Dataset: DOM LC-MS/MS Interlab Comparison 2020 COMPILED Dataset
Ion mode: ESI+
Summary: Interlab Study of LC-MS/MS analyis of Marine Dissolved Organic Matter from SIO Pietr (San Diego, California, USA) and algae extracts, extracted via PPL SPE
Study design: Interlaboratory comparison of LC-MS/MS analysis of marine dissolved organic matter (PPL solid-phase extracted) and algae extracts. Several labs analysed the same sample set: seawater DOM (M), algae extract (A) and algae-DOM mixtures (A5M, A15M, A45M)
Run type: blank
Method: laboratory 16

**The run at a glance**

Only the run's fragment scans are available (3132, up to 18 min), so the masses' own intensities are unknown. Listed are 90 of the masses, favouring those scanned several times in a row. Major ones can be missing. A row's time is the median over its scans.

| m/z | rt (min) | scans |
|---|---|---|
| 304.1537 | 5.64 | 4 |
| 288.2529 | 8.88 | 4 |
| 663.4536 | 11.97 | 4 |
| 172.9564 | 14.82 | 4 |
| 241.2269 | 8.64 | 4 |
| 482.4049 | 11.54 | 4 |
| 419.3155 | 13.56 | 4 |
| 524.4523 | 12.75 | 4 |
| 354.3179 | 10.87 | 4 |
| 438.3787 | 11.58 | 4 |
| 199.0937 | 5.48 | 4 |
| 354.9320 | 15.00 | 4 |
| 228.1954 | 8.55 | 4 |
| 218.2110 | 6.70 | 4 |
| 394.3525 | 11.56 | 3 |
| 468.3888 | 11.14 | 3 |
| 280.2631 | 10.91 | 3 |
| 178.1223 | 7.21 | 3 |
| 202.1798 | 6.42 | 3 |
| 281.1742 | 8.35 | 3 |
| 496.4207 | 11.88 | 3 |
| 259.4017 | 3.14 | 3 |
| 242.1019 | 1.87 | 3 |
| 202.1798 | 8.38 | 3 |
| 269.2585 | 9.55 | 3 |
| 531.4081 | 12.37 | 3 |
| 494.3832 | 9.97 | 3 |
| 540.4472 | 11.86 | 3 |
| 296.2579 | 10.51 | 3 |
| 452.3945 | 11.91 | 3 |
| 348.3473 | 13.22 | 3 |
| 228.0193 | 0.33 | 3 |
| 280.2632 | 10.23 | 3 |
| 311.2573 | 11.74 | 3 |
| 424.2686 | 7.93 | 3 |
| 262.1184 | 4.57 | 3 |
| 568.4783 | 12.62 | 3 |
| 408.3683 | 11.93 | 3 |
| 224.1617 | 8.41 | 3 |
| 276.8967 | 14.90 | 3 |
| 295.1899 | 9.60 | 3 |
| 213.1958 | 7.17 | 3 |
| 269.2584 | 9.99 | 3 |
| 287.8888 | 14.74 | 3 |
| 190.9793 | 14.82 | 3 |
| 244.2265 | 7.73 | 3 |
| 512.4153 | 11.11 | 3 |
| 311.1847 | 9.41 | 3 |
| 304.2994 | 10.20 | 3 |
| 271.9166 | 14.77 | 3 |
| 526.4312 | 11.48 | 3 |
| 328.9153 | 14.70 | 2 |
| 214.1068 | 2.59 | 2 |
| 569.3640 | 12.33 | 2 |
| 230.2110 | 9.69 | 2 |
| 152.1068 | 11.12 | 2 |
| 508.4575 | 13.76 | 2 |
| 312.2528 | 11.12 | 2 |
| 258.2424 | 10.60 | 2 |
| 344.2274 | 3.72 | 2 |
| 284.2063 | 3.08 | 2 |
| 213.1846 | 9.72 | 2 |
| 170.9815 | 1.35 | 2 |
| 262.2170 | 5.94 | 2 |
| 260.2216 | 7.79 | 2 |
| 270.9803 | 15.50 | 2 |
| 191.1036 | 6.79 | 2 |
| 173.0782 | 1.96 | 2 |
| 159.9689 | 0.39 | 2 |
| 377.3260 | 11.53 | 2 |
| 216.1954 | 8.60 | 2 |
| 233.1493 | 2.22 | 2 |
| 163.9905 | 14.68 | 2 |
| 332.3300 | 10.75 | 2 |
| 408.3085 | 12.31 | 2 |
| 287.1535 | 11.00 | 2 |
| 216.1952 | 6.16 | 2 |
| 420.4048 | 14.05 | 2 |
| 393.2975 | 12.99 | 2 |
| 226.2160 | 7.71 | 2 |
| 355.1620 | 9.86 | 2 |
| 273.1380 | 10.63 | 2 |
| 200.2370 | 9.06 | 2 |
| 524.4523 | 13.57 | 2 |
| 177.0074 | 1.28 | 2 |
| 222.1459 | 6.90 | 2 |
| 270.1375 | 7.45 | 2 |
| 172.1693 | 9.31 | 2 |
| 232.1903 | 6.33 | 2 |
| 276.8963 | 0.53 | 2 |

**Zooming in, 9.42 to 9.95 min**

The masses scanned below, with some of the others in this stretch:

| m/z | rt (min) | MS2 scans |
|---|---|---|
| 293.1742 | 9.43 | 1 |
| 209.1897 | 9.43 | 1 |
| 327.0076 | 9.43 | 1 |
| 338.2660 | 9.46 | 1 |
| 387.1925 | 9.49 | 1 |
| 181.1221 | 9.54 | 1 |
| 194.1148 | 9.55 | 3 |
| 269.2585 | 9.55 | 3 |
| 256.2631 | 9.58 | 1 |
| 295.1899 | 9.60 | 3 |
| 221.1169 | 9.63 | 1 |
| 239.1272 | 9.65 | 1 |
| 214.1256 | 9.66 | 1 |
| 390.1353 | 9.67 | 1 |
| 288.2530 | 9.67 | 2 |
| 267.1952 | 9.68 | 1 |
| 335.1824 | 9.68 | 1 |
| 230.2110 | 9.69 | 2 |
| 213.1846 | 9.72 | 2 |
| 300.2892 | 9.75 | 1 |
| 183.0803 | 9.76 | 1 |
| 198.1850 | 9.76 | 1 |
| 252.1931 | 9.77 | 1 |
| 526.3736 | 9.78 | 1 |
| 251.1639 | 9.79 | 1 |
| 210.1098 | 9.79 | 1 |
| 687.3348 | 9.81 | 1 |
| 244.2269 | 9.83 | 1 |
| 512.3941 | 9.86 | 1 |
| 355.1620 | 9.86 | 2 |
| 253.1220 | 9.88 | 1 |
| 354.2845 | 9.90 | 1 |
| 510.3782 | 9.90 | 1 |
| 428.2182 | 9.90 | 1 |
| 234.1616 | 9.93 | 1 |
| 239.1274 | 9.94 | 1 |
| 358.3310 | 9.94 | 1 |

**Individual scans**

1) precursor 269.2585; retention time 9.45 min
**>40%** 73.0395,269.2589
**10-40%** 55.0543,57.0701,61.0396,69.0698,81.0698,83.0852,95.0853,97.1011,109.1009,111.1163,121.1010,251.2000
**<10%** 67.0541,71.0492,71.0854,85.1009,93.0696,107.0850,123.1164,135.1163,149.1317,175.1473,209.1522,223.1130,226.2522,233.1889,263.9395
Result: Ion C16H33N2O+, likely [M+H]+ of C16H32N2O; structure open.
Annotated peaks: m/z 269.2589 C16H33N2O+ (precursor) | m/z 226.2522 C15H32N+ (HNCO lost) | m/z 135.1163 C10H15+ | m/z 123.1164 C9H15+ (C7H18N2O lost) | m/z 121.1010 C9H13+ | m/z 111.1163 C8H15+ (C8H18N2O lost) | m/z 109.1009 C8H13+ (C8H20N2O lost) | m/z 107.0850 C8H11+ | m/z 97.1011 C7H13+ (C9H20N2O lost) | m/z 95.0853 C7H11+ (C9H22N2O lost) | m/z 93.0696 C7H9+ | m/z 85.1009 C6H13+ (C10H20N2O lost) | m/z 83.0852 C6H11+ (C10H22N2O lost) | m/z 81.0698 C6H9+ (C10H24N2O lost) | m/z 73.0395 C2H5N2O+ (C14H28 lost) | m/z 71.0854 C5H11+ (C11H22N2O lost) | m/z 71.0492 C4H7O+ (C12H26N2 lost) | m/z 69.0698 C5H9+ | m/z 67.0541 C5H7+ | m/z 57.0701 C4H9+ | m/z 55.0543 C4H7+

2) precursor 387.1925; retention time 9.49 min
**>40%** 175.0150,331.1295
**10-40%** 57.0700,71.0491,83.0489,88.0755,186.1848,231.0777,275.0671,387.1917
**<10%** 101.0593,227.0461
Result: Tentative composition C21H27N2O5+.
Annotated peaks: m/z 387.1917 C21H27N2O5+ (precursor) | m/z 331.1295 C17H19N2O5+ (C4H8 lost) | m/z 101.0593 C5H9O2+ | m/z 88.0755 C4H10NO+ | m/z 83.0489 C5H7O+ | m/z 71.0491 C4H7O+ | m/z 57.0700 C4H9+

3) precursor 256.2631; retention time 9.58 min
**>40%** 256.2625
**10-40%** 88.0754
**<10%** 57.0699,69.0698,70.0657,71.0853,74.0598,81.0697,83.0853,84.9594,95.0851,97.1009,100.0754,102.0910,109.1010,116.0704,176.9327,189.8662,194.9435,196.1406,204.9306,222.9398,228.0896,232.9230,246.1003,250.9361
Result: Ion C16H34NO+, likely [M+H]+ of C16H33NO; structure open.
Annotated peaks: m/z 256.2625 C16H34NO+ (precursor) | m/z 109.1010 C8H13+ | m/z 102.0910 C5H12NO+ (C11H22 lost) | m/z 100.0754 C5H10NO+ (C11H24 lost) | m/z 97.1009 C7H13+ (C9H21NO lost) | m/z 95.0851 C7H11+ | m/z 88.0754 C4H10NO+ (C12H24 lost) | m/z 83.0853 C6H11+ (C10H23NO lost) | m/z 81.0697 C6H9+ | m/z 74.0598 C3H8NO+ (C13H26 lost) | m/z 71.0853 C5H11+ (C11H23NO lost) | m/z 70.0657 C4H8N+ (C12H26O lost) | m/z 69.0698 C5H9+ (C11H25NO lost) | m/z 57.0699 C4H9+ (C12H25NO lost)
Chance of each structure for C16H33NO [M+H]+: Palmitamide, CCCCCCCCCCCCCCCC(N)=O 0.26 | none of these 0.74

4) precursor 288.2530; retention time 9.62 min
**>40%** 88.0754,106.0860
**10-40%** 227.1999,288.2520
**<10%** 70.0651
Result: Putatively Lauryl diethanolamide (C16H33NO3, [M+H]+): CCCCCCCCCCCC(=O)N(CCO)CCO Chain, branch and double-bond positions are not determined.
Annotated peaks: m/z 288.2520 C16H34NO3+ (precursor) | m/z 227.1999 C14H27O2+ (C2H7NO lost) | m/z 106.0860 C4H12NO2+ (C12H22O lost) | m/z 88.0754 C4H10NO+ | m/z 70.0651 C4H8N+

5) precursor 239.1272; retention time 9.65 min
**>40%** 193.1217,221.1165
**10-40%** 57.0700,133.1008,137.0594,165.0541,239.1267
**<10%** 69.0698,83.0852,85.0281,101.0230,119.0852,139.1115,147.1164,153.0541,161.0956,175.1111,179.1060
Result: Level 3: related to the [M+H-H2O]+ ion of 5-(6-Methyl-6-hydroxyheptyl)furan-2(5H)-one, CC(C)(O)CCCCCC1C=CC(=O)O1, with +CO2 (+43.9898 Da). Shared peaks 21, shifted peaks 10. Ion formula C13H19O4+. The formula is firmer than the structure.
Annotated peaks: m/z 239.1267 C13H19O4+ (precursor) | m/z 221.1165 C13H17O3+ (H2O lost) | m/z 193.1217 C12H17O2+ (CH2O2 lost) | m/z 179.1060 C11H15O2+ (C2H4O2 lost) | m/z 165.0541 C9H9O3+ (C4H10O lost) | m/z 153.0541 C8H9O3+ (C5H10O lost) | m/z 147.1164 C11H15+ (C2H4O4 lost) | m/z 137.0594 C8H9O2+ (C5H10O2 lost) | m/z 133.1008 C10H13+ (C3H6O4 lost) | m/z 119.0852 C9H11+ (C4H8O4 lost) | m/z 101.0230 C4H5O3+ (C9H14O lost) | m/z 83.0852 C6H11+ (C7H8O4 lost) | m/z 69.0698 C5H9+ (C8H10O4 lost) | m/z 57.0700 C4H9+ (C9H10O4 lost)

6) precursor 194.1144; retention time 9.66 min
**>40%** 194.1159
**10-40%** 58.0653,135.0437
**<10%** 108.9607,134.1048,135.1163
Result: Ion formula C9H17NNaO2+; adduct and structure open. Another ion of the same compound would help confirm this.

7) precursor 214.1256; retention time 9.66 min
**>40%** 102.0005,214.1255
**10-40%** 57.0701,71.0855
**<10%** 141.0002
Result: Ion formula C11H20NOS+; adduct and structure open.
Annotated peaks: m/z 214.1255 C11H20NOS+ (precursor) | m/z 102.0005 C3H4NOS+ (C8H16 lost) | m/z 71.0855 C5H11+ (C6H9NOS lost) | m/z 57.0701 C4H9+ (C7H11NOS lost)

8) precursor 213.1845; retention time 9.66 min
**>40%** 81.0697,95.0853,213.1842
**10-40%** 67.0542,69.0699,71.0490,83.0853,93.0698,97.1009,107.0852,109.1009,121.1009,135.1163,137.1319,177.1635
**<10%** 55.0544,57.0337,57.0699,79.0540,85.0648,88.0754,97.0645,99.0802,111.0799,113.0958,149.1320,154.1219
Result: Level 3: related to FA 16:1, with -C3H6 (-42.0470 Da). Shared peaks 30, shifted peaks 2. That gives C13H24O2 ([M+H]+). Probably C3H6 fewer (shorter chain); the site is not known. Treat the relationship as a lead only.
Annotated peaks: m/z 213.1842 C13H25O2+ (precursor) | m/z 177.1635 C13H21+ (2 H2O lost) | m/z 149.1320 C11H17+ | m/z 137.1319 C10H17+ (C3H8O2 lost) | m/z 135.1163 C10H15+ | m/z 113.0958 C7H13O+ (C6H12O lost) | m/z 111.0799 C7H11O+ (C6H14O lost) | m/z 109.1009 C8H13+ (C5H12O2 lost) | m/z 107.0852 C8H11+ | m/z 99.0802 C6H11O+ (C7H14O lost) | m/z 97.1009 C7H13+ (C6H12O2 lost) | m/z 97.0645 C6H9O+ (C7H16O lost) | m/z 95.0853 C7H11+ (C6H14O2 lost) | m/z 93.0698 C7H9+ | m/z 85.0648 C5H9O+ (C8H16O lost) | m/z 83.0853 C6H11+ (C7H14O2 lost) | m/z 81.0697 C6H9+ (C7H16O2 lost) | m/z 79.0540 C6H7+ | m/z 71.0490 C4H7O+ (C9H18O lost) | m/z 69.0699 C5H9+ (C8H16O2 lost) | m/z 67.0542 C5H7+ (C8H18O2 lost) | m/z 57.0699 C4H9+ (C9H16O2 lost) | m/z 57.0337 C3H5O+ (C10H20O lost) | m/z 55.0544 C4H7+ (C9H18O2 lost)

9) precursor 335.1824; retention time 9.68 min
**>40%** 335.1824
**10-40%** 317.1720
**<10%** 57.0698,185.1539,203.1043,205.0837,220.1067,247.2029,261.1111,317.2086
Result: Tentative composition C17H28NaO5+.
Annotated peaks: m/z 335.1824 C17H28NaO5+ (precursor) | m/z 317.1720 C17H26NaO4+ (H2O lost) | m/z 247.2029 C15H28NaO+ (C2O4 lost) | m/z 205.0837 C10H14NaO3+ (C7H14O2 lost) | m/z 203.1043 C11H16NaO2+ (C6H12O3 lost) | m/z 185.1539 C11H21O2+ (C6H7NaO3 lost) | m/z 57.0698 C4H9+

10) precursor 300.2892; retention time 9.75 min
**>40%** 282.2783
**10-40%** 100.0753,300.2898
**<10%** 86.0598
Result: C18H37NO2, [M+H]+: SPB 18:1;O2 or an isomer (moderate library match).
Annotated peaks: m/z 300.2898 C18H38NO2+ (precursor) | m/z 282.2783 C18H36NO+ (H2O lost)

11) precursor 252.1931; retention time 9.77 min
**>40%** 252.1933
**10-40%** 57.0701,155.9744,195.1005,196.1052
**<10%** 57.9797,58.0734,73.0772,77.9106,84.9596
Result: Ion formula C13H27NNaO2+; adduct and structure open. Another ion of the same compound would help confirm this.

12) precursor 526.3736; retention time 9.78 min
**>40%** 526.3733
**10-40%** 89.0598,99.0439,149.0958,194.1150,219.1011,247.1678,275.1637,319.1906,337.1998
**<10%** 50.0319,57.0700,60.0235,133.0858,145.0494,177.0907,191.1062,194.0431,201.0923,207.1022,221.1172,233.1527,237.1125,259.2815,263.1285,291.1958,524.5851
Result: Formula: undetermined. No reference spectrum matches.

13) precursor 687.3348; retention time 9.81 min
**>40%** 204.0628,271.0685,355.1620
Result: Ion formula C36H48N4NaO8+; adduct and structure open.
Annotated peaks: m/z 271.0685 C12H12N2NaO4+ | m/z 204.0628 C9H11NNaO3+

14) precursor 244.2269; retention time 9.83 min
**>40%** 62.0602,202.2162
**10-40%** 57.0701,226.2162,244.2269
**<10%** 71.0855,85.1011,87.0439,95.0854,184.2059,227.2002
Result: [M+H]+ of NAE 12:0, C14H29NO2 (rule-based lipid annotation). The spectrum gives chain length, not branching or attachment site.
Annotated peaks: m/z 244.2269 C14H30NO2+ (precursor) | m/z 227.2002 C14H27O2+ (NH3 lost) | m/z 226.2162 C14H28NO+ (H2O lost) | m/z 202.2162 C12H28NO+ (C2H2O lost) | m/z 184.2059 C12H26N+ (C2H4O2 lost) | m/z 95.0854 C7H11+ | m/z 87.0439 C4H7O2+ (C10H23N lost) | m/z 85.1011 C6H13+ (C8H17NO2 lost) | m/z 71.0855 C5H11+ (C9H19NO2 lost) | m/z 62.0602 C2H8NO+ (C12H22O lost) | m/z 57.0701 C4H9+ (C10H21NO2 lost)

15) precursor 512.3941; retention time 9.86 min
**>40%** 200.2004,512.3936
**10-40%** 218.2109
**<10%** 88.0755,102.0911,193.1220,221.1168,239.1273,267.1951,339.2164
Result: Tentative composition C29H54NO6+.
Annotated peaks: m/z 512.3936 C29H54NO6+ (precursor) | m/z 339.2164 C19H31O5+ (C10H23NO lost) | m/z 267.1951 C16H27O3+ | m/z 239.1273 C13H19O4+ | m/z 221.1168 C13H17O3+ | m/z 218.2109 C12H28NO2+ | m/z 200.2004 C12H26NO+ | m/z 193.1220 C12H17O2+ | m/z 102.0911 C5H12NO+ | m/z 88.0755 C4H10NO+

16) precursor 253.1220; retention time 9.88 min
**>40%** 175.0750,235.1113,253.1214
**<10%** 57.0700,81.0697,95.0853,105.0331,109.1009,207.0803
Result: Ion C17H17O2+, likely [M+H]+ of C17H16O2; structure open.
Annotated peaks: m/z 253.1214 C17H17O2+ (precursor) | m/z 235.1113 C17H15O+ (H2O lost) | m/z 207.0803 C15H11O+ (C2H6O lost) | m/z 175.0750 C11H11O2+ (C6H6 lost) | m/z 105.0331 C7H5O+ (C10H12O lost) | m/z 95.0853 C7H11+ (C10H6O2 lost) | m/z 81.0697 C6H9+ (C11H8O2 lost) | m/z 57.0700 C4H9+ (C13H8O2 lost)

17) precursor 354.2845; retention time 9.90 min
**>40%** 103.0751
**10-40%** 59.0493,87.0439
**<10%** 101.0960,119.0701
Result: Ion C17H40NO6+, likely [M+NH4]+ of C17H36O6; structure open.
Annotated peaks: m/z 119.0701 C5H11O3+ | m/z 103.0751 C5H11O2+ | m/z 101.0960 C6H13O+ | m/z 87.0439 C4H7O2+ | m/z 59.0493 C3H7O+
Chance of each structure for C17H36O6 [M+NH4]+: CCCCOCCOCCOCOCCOCCOCCCC 0.42 | none of these 0.58

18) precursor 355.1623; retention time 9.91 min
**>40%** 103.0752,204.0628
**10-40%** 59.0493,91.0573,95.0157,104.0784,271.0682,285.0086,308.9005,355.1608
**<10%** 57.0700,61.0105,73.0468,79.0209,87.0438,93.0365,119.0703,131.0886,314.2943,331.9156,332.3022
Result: [M+Na]+ of C18H24N2O4; best candidate, uncertain: Isoxaben, CCC(C)(CC)c1cc(NC(=O)c2c(OC)cccc2OC)on1.
Annotated peaks: m/z 355.1608 C18H24N2NaO4+ (precursor) | m/z 271.0682 C12H12N2NaO4+ (C6H12 lost) | m/z 204.0628 C9H11NNaO3+ (C9H13NO lost) | m/z 119.0703 C5H11O3+ | m/z 103.0752 C5H11O2+ | m/z 87.0438 C4H7O2+ | m/z 59.0493 C3H7O+ | m/z 57.0700 C4H9+
Chance of each structure for C18H24N2O4 [M+Na]+: Isoxaben, CCC(C)(CC)c1cc(NC(=O)c2c(OC)cccc2OC)on1 0.61 | none of these 0.39

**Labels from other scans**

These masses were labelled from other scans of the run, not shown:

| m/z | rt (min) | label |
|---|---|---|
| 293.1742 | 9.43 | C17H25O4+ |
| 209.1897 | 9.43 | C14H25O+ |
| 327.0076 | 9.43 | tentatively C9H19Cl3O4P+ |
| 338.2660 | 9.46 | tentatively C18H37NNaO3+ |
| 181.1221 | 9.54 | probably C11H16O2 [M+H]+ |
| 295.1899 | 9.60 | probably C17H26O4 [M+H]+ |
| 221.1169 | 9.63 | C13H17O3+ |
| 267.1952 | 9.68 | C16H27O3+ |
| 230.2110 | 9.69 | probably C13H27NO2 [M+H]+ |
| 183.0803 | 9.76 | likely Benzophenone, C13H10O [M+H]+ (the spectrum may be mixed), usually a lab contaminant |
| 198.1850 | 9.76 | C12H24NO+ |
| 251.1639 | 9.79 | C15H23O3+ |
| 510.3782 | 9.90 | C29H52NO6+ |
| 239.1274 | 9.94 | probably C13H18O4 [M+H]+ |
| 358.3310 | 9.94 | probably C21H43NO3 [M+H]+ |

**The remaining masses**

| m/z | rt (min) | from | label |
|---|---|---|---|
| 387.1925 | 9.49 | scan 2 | tentatively C21H27N2O5+ |
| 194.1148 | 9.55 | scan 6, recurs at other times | probably C9H17NNaO2+ (perhaps background, or a peak's tail) |
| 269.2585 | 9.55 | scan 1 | probably C16H32N2O [M+H]+ |
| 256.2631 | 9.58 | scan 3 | probably C16H33NO [M+H]+ |
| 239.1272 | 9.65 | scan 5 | C13H19O4+ |
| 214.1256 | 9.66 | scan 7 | C11H20NOS+ |
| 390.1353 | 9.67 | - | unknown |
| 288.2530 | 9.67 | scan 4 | putatively Lauryl diethanolamide or an isomer, C16H33NO3 [M+H]+, usually a lab contaminant |
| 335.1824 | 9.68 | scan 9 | tentatively C17H28NaO5+ |
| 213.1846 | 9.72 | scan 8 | probably C13H24O2 [M+H]+ |
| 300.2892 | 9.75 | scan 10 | tentatively SPB 18:1;O2 or an isomer, C18H37NO2 [M+H]+ |
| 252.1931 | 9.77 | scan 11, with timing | probably [M+Na]+ of the molecule that gives 230.2110 (C13H27NO2) |
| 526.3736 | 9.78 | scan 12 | unknown |
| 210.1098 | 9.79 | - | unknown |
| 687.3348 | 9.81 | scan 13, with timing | probably [2M+Na]+ of the molecule that gives 355.1620 (tentatively Isoxaben) |
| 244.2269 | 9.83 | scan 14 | NAE 12:0, C14H29NO2 [M+H]+ |
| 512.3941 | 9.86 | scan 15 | tentatively C29H54NO6+ |
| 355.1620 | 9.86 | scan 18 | tentatively Isoxaben, C18H24N2O4 [M+Na]+ |
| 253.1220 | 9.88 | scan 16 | probably C17H16O2 [M+H]+ |
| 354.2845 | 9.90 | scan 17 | probably C17H36O6 [M+NH4]+ |
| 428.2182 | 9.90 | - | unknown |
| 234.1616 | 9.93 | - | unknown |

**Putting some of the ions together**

- At 9.69 min, 2 masses probably come from one molecule, C13H27NO2: 230.2110 [M+H]+ and 252.1931 [M+Na]+.
- At 9.86 min, 2 masses probably come from one molecule, tentatively Isoxaben (C18H24N2O4): 355.1620 [M+Na]+ and 687.3348 [2M+Na]+.